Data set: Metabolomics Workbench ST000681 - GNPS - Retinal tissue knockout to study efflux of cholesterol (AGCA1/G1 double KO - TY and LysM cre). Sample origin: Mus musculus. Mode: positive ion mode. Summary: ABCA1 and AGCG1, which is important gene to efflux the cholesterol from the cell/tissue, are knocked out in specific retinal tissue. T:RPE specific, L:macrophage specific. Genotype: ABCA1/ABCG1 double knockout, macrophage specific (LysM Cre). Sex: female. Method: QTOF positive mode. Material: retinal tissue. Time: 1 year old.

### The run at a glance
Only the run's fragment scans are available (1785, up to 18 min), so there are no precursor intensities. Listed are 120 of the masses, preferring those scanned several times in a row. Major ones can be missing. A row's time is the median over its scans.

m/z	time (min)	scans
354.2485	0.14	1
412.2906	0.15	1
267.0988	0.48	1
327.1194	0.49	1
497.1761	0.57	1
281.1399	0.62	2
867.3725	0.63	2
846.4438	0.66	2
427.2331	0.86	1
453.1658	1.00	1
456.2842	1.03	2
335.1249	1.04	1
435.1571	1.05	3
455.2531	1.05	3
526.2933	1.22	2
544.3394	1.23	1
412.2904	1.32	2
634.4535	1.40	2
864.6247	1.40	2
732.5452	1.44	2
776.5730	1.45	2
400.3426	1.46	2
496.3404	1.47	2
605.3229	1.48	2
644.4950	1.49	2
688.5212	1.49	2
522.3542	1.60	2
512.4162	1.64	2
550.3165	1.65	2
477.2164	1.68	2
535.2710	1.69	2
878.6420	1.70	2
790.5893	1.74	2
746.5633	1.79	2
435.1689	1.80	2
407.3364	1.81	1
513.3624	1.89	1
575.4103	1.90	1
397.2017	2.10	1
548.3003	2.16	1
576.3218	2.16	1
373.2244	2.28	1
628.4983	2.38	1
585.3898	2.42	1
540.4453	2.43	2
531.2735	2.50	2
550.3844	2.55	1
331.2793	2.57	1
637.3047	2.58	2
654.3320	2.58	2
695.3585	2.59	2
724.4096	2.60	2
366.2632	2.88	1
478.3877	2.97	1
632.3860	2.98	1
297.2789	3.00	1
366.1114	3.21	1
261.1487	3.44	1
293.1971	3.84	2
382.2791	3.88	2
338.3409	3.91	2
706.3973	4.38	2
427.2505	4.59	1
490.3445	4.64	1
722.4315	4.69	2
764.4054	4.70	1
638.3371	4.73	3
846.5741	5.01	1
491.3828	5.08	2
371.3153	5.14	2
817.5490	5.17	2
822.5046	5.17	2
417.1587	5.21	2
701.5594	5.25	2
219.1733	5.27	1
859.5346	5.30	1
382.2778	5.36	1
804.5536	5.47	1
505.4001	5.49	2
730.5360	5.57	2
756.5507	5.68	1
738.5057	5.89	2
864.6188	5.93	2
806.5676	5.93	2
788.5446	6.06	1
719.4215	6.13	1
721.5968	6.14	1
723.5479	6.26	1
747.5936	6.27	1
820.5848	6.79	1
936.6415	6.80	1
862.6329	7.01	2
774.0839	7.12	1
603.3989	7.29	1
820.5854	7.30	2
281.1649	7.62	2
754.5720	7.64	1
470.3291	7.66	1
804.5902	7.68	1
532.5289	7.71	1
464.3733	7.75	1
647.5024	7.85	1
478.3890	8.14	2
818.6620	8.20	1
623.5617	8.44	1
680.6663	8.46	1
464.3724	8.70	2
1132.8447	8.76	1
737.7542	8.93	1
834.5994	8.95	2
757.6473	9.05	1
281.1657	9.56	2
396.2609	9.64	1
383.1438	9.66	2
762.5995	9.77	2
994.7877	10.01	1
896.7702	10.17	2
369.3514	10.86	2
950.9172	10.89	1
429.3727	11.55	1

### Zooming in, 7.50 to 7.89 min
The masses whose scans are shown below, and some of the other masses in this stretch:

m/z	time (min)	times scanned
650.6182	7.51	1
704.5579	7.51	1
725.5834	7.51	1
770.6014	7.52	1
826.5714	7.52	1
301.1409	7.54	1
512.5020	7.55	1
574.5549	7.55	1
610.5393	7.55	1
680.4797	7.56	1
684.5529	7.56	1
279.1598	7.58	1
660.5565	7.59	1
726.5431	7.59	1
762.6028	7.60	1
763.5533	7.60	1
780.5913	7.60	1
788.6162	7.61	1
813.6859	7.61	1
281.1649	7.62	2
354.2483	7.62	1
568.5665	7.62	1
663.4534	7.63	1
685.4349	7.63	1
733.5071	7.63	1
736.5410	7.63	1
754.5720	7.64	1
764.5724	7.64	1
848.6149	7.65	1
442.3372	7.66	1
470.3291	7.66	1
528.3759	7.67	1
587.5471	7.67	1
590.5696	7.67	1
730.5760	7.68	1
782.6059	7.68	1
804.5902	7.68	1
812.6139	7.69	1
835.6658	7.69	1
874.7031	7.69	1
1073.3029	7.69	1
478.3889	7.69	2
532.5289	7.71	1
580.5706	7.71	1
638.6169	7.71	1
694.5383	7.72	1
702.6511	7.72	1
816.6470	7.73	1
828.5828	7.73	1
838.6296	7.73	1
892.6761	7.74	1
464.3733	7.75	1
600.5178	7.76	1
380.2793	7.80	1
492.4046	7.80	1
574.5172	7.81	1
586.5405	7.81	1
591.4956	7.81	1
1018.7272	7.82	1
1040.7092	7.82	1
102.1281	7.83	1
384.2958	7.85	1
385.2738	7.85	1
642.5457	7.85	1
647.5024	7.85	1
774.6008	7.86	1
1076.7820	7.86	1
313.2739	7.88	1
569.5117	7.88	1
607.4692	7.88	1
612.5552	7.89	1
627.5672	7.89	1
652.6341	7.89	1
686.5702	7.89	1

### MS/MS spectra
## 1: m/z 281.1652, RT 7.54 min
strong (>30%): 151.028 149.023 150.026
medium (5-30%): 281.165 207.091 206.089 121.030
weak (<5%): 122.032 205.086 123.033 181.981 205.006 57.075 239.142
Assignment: Tentative composition C16H23O4+. What was isolated is the M+2 isotope of that ion.

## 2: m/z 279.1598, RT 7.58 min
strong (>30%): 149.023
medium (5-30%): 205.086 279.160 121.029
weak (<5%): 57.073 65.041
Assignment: Assigned product ions: 205.086 C12H13O3+, 149.023 C8H5O3+, 121.029 C7H5O2+. C16H23O4+; most likely C16H22O4 as [M+H]+. No structure assigned. Class: Benzene and substituted derivatives.

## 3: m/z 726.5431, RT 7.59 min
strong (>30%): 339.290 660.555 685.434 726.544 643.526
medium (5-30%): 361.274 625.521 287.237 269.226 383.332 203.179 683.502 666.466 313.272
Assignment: Ion formula C39H78NNaO7P+; adduct and structure open. Another ion of the same compound would help confirm this.

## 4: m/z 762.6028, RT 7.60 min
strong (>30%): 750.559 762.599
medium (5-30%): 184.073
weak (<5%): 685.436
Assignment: Tentative composition C42H85NO8P+.

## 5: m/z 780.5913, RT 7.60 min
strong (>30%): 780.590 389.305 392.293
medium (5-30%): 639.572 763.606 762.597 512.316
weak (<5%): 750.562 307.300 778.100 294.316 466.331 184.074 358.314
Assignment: Assigned product ions: 639.572 C43H75O3+, 512.316 C27H47NO6P+, 389.305 C25H41O3+, 307.300 C21H39O+. Tentatively the lipid PE O-40:5 (C45H82NO7P, [M+H]+).

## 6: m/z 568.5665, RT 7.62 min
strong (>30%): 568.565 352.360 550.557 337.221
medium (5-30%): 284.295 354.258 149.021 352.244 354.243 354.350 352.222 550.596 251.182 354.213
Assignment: Peaks explained: 550.557 C36H72NO2+, 284.295 C18H38NO+. Ion formula C36H74NO3+; adduct and structure open.

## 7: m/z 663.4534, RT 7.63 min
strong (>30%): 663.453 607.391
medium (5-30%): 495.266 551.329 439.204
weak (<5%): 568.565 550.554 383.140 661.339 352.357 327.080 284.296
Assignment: Neutral formula C42H63O4P ([M+H]+); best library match Tris(2,4-di-tert-butylphenyl)phosphate, SMILES CC(C)(C)c1ccc(OP(=O)(Oc2ccc(C(C)(C)C)cc2C(C)(C)C)Oc2ccc(C(C)(C)C)cc2C(C)(C)C)c(C(C)(C)C)c1. (Organic acids and derivatives / Organic phosphoric acids and derivatives)

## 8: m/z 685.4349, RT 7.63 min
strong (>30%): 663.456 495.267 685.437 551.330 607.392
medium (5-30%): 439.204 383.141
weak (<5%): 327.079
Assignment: Elutes with scan 7, and together they fit one molecule, C42H63O4P, as [M+H]+ there and [M+Na]+ here. Fragments: 607.392 C38H56O4P+, 551.330 C34H48O4P+, 495.267 C30H40O4P+, 439.204 C26H32O4P+, 383.141 C22H24O4P+. Tentatively Tris(2,4-di-tert-butylphenyl)phosphate, CC(C)(C)c1ccc(OP(=O)(Oc2ccc(C(C)(C)C)cc2C(C)(C)C)Oc2ccc(C(C)(C)C)cc2C(C)(C)C)c(C(C)(C)C)c1 (C42H63O4P, [M+Na]+). Class: Organic phosphoric acids and derivatives.
Chance of each structure for C42H63O4P [M+Na]+: Tris(2,4-di-tert-butylphenyl)phosphate, CC(C)(C)c1ccc(OP(=O)(Oc2ccc(C(C)(C)C)cc2C(C)(C)C)Oc2ccc(C(C)(C)C)cc2C(C)(C)C)c(C(C)(C)C)c1, p=63%; tris(3,5-ditert-butylphenyl) phosphate, CC(C)(C)c1cc(OP(=O)(Oc2cc(C(C)(C)C)cc(C(C)(C)C)c2)Oc2cc(C(C)(C)C)cc(C(C)(C)C)c2)cc(C(C)(C)C)c1, p=5%; not listed, p=32%

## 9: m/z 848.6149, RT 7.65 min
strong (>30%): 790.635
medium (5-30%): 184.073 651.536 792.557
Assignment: Fragment formulas: 792.557 C45H79NO8P+, 184.073 C5H15NO4P+. Tentative composition C49H87NO8P+.

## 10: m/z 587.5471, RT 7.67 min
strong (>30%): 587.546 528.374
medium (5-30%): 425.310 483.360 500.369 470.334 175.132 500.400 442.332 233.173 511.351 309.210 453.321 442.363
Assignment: Ion formula C36H72N2NaO2+; adduct and structure open. Another ion of the same compound would help confirm this. Some main peaks are unassigned, so the spectrum may be mixed.

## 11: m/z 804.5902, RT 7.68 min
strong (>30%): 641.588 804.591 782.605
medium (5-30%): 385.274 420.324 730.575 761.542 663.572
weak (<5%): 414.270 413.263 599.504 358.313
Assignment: Fragments: 641.588 C43H77O3+, 385.274 C25H37O3+. Probably PE O-40:4, C45H84NO7P, as [M+Na]+.

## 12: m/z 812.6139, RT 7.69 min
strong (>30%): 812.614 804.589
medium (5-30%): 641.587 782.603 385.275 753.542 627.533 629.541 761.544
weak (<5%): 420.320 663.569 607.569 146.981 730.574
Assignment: Fragments: 782.603 C43H86NNaO7P+, 753.542 C41H79NaO8P+, 385.275 C25H37O3+. Ion formula C44H88NNaO8P+; adduct and structure open. Class: Glycerophospholipids.

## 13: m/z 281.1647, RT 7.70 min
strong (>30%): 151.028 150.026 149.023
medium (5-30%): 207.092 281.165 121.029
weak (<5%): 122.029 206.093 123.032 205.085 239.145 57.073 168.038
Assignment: Tentative composition C16H23O4+. What was isolated is the M+2 isotope of that ion.

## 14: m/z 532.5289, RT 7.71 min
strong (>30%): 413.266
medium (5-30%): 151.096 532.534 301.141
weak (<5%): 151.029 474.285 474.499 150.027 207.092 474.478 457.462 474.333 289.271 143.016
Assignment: Tentative composition C32H70NO4+. A better scan would help confirm this. Some main peaks are unassigned, so the spectrum may be mixed.

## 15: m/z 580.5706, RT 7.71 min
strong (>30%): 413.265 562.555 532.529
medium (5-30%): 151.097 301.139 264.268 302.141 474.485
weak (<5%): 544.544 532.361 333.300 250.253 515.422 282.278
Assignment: Tentative composition C37H74NO3+. A better scan would help confirm this. Some main peaks are unassigned, so the spectrum may be mixed.

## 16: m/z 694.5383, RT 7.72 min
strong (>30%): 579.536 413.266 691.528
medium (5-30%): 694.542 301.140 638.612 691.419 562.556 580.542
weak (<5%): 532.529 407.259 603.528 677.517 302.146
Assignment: Tentative composition C37H77NO8P+. A better scan would help confirm this.

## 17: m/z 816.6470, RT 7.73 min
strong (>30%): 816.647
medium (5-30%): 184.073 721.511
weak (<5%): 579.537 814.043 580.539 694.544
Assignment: Assigned ions: 579.537 C37H71O4+, 184.073 C5H15NO4P+. PC 38:1, C46H90NO8P, [M+H]+; phosphatidylcholine by its class-specific fragments. Sum composition; the individual chains are not resolved.

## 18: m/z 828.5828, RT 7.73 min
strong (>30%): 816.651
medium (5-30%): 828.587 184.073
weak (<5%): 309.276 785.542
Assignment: Tentative composition C47H84NNaO7P+. Another ion of the same compound would help confirm this. Some main peaks are unassigned, so the spectrum may be mixed.

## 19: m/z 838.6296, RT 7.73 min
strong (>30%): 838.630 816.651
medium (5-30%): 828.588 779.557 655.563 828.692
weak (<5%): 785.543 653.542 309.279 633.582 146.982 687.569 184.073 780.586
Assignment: Appears at about the same time as scan 17, and together they fit one molecule, C46H90NO8P, as [M+H]+ there and [M+Na]+ here. So this ion is probably C46H90NNaO8P+.

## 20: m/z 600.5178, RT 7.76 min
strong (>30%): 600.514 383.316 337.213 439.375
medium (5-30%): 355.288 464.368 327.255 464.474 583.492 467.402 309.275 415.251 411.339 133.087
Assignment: Fragment formulas: 583.492 C35H67O6+, 439.375 C27H51O4+, 383.316 C23H43O4+. Ion formula C35H70NO6+; adduct and structure open.

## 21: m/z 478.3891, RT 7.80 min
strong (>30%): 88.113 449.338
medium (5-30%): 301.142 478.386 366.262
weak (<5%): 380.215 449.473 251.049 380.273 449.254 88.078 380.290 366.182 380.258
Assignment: Tentative composition C29H52NO4+. A better scan would help confirm this.

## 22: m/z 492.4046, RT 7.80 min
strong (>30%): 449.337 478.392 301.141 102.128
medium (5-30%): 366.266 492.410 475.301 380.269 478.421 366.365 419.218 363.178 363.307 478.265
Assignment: Tentative composition C30H54NO4+. A better scan would help confirm this. Some main peaks are unassigned, so the spectrum may be mixed.

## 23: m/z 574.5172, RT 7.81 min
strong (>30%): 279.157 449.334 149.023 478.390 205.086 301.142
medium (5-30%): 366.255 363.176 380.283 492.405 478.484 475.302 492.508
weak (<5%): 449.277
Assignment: Ion formula C35H69NNaO3+; adduct and structure open. Another ion of the same compound would help confirm this.

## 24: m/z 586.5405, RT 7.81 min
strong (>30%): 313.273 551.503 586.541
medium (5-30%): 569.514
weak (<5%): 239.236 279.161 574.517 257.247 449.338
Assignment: Assigned product ions: 569.514 C35H69O5+, 551.503 C35H67O4+, 313.273 C19H37O3+. The fragments point to diacylglycerol: DG 16:0_16:0, C35H68O5, [M+NH4]+. Branching and the place of the chain on the backbone are not determined.

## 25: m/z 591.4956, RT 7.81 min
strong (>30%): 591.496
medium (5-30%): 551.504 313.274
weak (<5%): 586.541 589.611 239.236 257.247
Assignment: Appears at about the same time as scan 24, and together they fit one molecule, C35H68O5, as [M+NH4]+ there and [M+Na]+ here. So this ion is probably C35H68NaO5+.

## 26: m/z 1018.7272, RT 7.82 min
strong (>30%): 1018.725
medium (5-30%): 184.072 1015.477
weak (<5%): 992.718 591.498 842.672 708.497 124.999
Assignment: Assigned product ions: 591.498 C37H67O5+, 184.072 C5H15NO4P+, 124.999 C2H6O4P+. Probably PC 54:12, C62H100NO8P, as [M+H]+.

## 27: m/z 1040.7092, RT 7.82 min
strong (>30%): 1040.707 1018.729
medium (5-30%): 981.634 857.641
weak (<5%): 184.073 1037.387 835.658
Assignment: Appears at about the same time as scan 26, and together they fit one molecule, C62H100NO8P, as [M+H]+ there and [M+Na]+ here. The ion is then C62H100NNaO8P+.

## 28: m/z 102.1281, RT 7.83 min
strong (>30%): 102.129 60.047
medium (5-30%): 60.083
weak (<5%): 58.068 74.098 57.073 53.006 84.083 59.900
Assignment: Tentative composition C6H16N+.

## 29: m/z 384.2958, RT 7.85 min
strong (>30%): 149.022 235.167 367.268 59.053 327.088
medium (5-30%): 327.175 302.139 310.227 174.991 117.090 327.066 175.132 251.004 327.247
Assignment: Neutral losses: NH3 to 367.268.

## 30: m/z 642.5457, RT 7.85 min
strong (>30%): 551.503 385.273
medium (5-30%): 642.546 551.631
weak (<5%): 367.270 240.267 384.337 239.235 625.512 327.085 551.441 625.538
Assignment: Tentative composition C41H72NO4+.

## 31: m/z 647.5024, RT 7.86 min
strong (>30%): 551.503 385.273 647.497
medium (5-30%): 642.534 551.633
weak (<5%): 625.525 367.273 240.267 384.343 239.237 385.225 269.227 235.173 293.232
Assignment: Likely inorganic or metal-containing ion.

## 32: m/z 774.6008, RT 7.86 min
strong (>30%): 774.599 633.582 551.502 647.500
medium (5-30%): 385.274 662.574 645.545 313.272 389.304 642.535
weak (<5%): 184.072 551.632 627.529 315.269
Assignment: Assigned product ions: 647.500 C36H72O7P+, 633.582 C41H77O4+, 551.502 C35H67O4+. Tentative composition C43H85NO8P+. Class: Glycerophospholipids.

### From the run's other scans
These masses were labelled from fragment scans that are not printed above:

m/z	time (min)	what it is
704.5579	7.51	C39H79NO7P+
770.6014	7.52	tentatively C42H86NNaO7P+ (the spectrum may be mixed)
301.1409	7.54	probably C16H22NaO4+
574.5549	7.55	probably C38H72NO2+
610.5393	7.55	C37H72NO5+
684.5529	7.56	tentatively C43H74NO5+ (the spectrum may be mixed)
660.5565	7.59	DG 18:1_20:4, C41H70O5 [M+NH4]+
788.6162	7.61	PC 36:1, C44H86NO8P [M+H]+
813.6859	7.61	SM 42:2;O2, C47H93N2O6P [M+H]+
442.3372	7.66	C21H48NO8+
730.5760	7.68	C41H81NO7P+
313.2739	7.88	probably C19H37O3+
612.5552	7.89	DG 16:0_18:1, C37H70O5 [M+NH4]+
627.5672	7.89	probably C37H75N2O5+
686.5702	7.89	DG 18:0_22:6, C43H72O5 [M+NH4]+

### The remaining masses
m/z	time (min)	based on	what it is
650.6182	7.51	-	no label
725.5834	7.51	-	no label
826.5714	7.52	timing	probably [M+K]+ of the molecule that gives 788.6162 (PC 36:1)
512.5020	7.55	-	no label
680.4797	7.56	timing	probably [M+NH4]+ of the molecule that gives 663.4534 (putatively Tris(2,4-di-tert-butylphenyl)phosphate), usually a lab contaminant
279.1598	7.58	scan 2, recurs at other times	probably C16H22O4 [M+H]+ (perhaps background, or a peak's tail)
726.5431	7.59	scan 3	probably C39H78NNaO7P+
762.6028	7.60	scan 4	tentatively C42H85NO8P+
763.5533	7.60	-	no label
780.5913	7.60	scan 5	tentatively PE O-40:5, C45H82NO7P [M+H]+
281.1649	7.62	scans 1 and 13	perhaps an isotope peak of C16H23O4+
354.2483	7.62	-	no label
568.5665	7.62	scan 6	probably C36H74NO3+
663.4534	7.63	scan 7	putatively Tris(2,4-di-tert-butylphenyl)phosphate, C42H63O4P [M+H]+, usually a lab contaminant
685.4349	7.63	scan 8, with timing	probably [M+Na]+ of the molecule that gives 663.4534 (putatively Tris(2,4-di-tert-butylphenyl)phosphate), usually a lab contaminant
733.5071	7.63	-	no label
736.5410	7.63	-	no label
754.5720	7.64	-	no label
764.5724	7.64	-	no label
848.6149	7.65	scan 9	tentatively C49H87NO8P+
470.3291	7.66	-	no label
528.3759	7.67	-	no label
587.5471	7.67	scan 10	probably C36H72N2NaO2+ (the spectrum may be mixed)
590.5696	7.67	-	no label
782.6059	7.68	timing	probably [M+H]+ of the molecule that gives 804.5902 (likely PE O-40:4)
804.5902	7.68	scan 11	likely PE O-40:4, C45H84NO7P [M+Na]+
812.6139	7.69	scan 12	C44H88NNaO8P+
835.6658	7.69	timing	probably [M+Na]+ of the molecule that gives 813.6859 (SM 42:2;O2)
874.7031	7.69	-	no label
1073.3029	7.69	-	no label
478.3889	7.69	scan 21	tentatively C29H52NO4+
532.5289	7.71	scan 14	tentatively C32H70NO4+ (the spectrum may be mixed)
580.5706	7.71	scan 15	tentatively C37H74NO3+ (the spectrum may be mixed)
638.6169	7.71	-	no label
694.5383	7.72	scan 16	tentatively C37H77NO8P+
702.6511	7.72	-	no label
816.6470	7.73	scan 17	PC 38:1, C46H90NO8P [M+H]+
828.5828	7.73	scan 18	tentatively C47H84NNaO7P+ (the spectrum may be mixed)
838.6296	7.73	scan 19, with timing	probably [M+Na]+ of the molecule that gives 816.6470 (PC 38:1)
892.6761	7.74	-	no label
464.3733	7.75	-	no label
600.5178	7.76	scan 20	probably C35H70NO6+
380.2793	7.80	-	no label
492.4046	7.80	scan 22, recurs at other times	tentatively C30H54NO4+ (the spectrum may be mixed) (perhaps background, or a peak's tail)
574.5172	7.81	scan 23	probably C35H69NNaO3+
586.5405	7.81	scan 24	DG 16:0_16:0, C35H68O5 [M+NH4]+
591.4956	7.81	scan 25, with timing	probably [M+Na]+ of the molecule that gives 586.5405 (DG 16:0_16:0)
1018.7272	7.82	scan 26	likely PC 54:12, C62H100NO8P [M+H]+
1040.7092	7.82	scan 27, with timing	probably [M+Na]+ of the molecule that gives 1018.7272 (likely PC 54:12)
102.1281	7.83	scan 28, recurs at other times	tentatively C6H16N+ (perhaps background, or a peak's tail)
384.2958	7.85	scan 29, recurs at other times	no label (perhaps background, or a peak's tail)
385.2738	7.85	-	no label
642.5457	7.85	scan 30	tentatively C41H72NO4+
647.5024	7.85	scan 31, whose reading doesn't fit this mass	no label
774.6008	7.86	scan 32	tentatively C43H85NO8P+
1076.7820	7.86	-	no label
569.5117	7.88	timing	probably [M+H]+ of the molecule that gives 586.5405 (DG 16:0_16:0)
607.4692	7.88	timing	probably [M+K]+ of the molecule that gives 586.5405 (DG 16:0_16:0)
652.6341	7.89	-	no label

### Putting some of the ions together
- At 7.61 min, 2 masses probably come from one molecule, PC 36:1 (C44H86NO8P): 788.6162 [M+H]+ and 826.5714 [M+K]+.
- At 7.61 min, 2 masses probably come from one molecule, SM 42:2;O2 (C47H93N2O6P): 813.6859 [M+H]+ and 835.6658 [M+Na]+.
- At 7.63 min, 3 masses probably come from one molecule, putatively Tris(2,4-di-tert-butylphenyl)phosphate (C42H63O4P), usually a lab contaminant: 663.4534 [M+H]+, 685.4349 [M+Na]+ and 680.4797 [M+NH4]+.
- At 7.68 min, 2 masses probably come from one molecule, likely PE O-40:4 (C45H84NO7P): 804.5902 [M+Na]+ and 782.6059 [M+H]+.
- At 7.73 min, 2 masses probably come from one molecule, PC 38:1 (C46H90NO8P): 816.6470 [M+H]+ and 838.6296 [M+Na]+.
- At 7.81 min, 4 masses probably come from one molecule, DG 16:0_16:0 (C35H68O5): 586.5405 [M+NH4]+, 569.5117 [M+H]+, 591.4956 [M+Na]+ and 607.4692 [M+K]+.
- At 7.82 min, 2 masses probably come from one molecule, likely PC 54:12 (C62H100NO8P): 1018.7272 [M+H]+ and 1040.7092 [M+Na]+.